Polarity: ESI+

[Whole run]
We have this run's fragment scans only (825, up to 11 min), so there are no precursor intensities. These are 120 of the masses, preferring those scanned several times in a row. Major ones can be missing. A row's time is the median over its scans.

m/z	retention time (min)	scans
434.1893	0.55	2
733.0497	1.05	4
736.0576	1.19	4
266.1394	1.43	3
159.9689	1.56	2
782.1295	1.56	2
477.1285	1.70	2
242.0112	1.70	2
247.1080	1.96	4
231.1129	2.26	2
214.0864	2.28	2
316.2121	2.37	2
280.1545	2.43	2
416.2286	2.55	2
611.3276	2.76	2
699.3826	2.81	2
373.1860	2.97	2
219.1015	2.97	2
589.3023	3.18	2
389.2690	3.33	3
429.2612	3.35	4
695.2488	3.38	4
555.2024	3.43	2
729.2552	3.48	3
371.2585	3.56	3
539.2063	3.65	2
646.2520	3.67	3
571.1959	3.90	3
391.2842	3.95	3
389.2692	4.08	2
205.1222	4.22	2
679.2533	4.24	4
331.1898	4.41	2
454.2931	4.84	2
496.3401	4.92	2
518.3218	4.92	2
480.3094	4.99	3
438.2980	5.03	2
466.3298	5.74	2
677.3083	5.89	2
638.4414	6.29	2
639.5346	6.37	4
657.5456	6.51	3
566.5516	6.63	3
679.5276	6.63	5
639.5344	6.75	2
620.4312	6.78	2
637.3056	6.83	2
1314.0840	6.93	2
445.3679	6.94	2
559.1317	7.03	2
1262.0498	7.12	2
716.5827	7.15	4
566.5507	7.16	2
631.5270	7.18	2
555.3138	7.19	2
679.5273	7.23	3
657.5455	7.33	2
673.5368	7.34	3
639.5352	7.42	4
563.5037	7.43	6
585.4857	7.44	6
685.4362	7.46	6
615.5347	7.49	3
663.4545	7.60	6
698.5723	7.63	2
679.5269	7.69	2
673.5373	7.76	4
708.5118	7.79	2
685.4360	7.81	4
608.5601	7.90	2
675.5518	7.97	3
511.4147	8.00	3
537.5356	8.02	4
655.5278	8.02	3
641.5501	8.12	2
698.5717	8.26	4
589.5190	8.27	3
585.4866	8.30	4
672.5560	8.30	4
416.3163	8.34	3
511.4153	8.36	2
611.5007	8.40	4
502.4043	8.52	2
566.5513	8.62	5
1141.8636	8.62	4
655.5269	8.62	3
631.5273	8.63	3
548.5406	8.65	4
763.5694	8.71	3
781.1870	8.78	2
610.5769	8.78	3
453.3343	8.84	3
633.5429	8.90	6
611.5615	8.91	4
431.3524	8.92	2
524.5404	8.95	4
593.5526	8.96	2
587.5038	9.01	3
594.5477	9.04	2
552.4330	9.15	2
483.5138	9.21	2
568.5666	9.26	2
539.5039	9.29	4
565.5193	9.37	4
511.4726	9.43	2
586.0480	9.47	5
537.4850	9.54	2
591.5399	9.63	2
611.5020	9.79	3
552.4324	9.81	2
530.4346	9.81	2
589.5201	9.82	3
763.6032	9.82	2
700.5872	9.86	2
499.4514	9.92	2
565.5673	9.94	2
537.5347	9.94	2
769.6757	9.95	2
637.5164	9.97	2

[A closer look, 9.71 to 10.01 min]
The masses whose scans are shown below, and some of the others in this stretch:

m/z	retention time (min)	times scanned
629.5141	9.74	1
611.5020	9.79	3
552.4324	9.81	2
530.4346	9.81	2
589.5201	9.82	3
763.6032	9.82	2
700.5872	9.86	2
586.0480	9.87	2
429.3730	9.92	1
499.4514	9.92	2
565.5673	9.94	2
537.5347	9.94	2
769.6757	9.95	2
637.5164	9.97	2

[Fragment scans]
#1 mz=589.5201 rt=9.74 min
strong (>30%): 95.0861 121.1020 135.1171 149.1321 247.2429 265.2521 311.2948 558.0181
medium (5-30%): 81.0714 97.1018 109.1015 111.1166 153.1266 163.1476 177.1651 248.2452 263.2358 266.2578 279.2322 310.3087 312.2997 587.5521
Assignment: Small ions: 163.1476 C12H19+, 149.1321 C11H17+, 135.1171 C10H15+, 111.1166 C8H15+, 109.1015 C8H13+.

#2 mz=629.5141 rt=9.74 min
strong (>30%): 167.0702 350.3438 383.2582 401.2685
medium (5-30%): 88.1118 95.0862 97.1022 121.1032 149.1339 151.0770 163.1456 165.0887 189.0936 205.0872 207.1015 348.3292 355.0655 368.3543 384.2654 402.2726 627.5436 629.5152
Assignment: Best ion formula, uncertain: C40H69O5+.

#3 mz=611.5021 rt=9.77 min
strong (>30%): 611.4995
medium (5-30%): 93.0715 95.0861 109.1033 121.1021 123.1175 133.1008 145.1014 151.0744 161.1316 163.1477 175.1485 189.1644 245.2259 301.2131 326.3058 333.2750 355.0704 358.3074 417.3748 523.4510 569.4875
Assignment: Small ions: 163.1477 C12H19+, 145.1014 C11H13+, 133.1008 C10H13+.

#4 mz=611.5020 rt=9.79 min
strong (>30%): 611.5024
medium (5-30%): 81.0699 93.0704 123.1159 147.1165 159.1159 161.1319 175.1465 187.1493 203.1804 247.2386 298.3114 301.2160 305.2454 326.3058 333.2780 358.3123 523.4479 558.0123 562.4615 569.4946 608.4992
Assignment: Small ions: 147.1165 C11H15+, 81.0699 C6H9+.

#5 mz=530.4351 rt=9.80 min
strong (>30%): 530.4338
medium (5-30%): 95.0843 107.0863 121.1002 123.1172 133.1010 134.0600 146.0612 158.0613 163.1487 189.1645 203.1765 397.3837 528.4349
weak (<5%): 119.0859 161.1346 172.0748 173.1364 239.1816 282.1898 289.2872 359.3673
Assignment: Small ions: 133.1010 C10H13+, 123.1172 C9H15+, 119.0859 C9H11+.

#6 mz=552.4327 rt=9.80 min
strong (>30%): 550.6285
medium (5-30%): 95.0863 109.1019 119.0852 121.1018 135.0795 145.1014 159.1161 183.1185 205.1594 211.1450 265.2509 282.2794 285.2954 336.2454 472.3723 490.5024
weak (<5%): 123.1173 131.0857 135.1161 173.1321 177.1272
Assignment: Small ions: 145.1014 C11H13+, 119.0852 C9H11+.

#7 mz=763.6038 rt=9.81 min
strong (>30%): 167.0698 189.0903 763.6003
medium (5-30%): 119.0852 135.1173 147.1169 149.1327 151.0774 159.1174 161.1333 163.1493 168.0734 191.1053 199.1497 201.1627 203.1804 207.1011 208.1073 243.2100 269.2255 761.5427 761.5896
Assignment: Small ions: 149.1327 C11H17+, 147.1169 C11H15+, 135.1173 C10H15+, 119.0852 C9H11+.

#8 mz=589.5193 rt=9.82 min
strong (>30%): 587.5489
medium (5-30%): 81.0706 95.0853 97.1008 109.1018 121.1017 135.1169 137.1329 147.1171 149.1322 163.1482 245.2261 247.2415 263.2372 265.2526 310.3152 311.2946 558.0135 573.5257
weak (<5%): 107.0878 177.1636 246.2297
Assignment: Small ions: 163.1482 C12H19+, 149.1322 C11H17+, 147.1171 C11H15+, 137.1329 C10H17+, 135.1169 C10H15+, 97.1008 C7H13+, 95.0853 C7H11+.

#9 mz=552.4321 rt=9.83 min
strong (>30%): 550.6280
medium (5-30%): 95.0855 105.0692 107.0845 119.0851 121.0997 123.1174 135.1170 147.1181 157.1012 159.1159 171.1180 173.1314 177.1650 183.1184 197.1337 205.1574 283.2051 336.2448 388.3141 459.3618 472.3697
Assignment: Small ions: 157.1012 C12H13+, 135.1170 C10H15+, 119.0851 C9H11+, 95.0855 C7H11+.

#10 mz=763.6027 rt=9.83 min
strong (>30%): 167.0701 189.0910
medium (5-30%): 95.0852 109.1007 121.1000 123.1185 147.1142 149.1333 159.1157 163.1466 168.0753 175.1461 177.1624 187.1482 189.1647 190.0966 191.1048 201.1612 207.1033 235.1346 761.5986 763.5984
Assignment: Small ions: 95.0852 C7H11+.

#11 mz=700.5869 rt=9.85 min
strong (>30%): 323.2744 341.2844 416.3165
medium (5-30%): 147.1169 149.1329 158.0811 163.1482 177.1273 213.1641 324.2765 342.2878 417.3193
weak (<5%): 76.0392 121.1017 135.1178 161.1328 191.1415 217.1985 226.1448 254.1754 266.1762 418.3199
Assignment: Tentatively CCCCCCCCCCCCCCCCCC(=O)OC1CCC2(C)C(CCC3C2CCC2(C)C(C(C)CCC(=O)NCC(=O)O)CCC32)C1 or a related isomer (C44H77NO5, [M+H]+).
Peak assignments:
m/z 76.0392 C2H6NO2+
m/z 147.1169 C11H15+
m/z 149.1329 C11H17+
m/z 158.0811 C7H12NO3+
m/z 163.1482 C12H19+
m/z 177.1273 C12H17O+
m/z 213.1641 C16H21+
m/z 341.2844 C24H37O+
m/z 416.3165 C26H42NO3+

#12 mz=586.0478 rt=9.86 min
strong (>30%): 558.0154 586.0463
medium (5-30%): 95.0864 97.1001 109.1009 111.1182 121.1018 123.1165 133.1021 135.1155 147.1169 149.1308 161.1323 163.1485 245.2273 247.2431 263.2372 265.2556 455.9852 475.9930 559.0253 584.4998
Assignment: Mass differences fit C2H4 to 558.0154. Small ions: 163.1485 C12H19+, 161.1323 C12H17+, 147.1169 C11H15+, 123.1165 C9H15+, 109.1009 C8H13+.

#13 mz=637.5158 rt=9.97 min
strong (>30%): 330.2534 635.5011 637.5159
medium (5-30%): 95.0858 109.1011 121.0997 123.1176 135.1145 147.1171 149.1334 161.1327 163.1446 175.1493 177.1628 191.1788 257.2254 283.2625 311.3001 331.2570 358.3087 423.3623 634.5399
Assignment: Best ion formula, uncertain: C40H70NaO4+. This ion alone may not settle the call.
Peak assignments:
m/z 95.0858 C7H11+
m/z 109.1011 C8H13+
m/z 123.1176 C9H15+
m/z 147.1171 C11H15+
m/z 149.1334 C11H17+
m/z 161.1327 C12H17+
m/z 177.1628 C13H21+
m/z 191.1788 C14H23+
m/z 257.2254 C19H29+
m/z 283.2625 C18H35O2+
m/z 423.3623 C30H47O+
m/z 637.5159 precursor

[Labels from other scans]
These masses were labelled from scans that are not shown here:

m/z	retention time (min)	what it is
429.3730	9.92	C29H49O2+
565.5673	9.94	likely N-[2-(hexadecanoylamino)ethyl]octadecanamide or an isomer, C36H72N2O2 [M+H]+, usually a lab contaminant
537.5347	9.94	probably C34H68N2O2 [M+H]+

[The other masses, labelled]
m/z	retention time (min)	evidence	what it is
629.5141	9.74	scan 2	tentatively C40H69O5+
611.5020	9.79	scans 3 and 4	unknown
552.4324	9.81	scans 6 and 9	unknown
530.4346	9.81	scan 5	unknown
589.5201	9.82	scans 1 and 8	unknown
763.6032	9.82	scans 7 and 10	unknown
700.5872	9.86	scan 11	tentatively CCCCCCCCCCCCCCCCCC(=O)OC1CCC2(C)C(CCC3C2CCC2(C)C(C(C)CCC(=O)NCC(=O)O)CCC32)C1 or an isomer, C44H77NO5 [M+H]+
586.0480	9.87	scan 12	unknown
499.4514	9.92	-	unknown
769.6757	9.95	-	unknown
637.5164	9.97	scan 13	tentatively C40H70NaO4+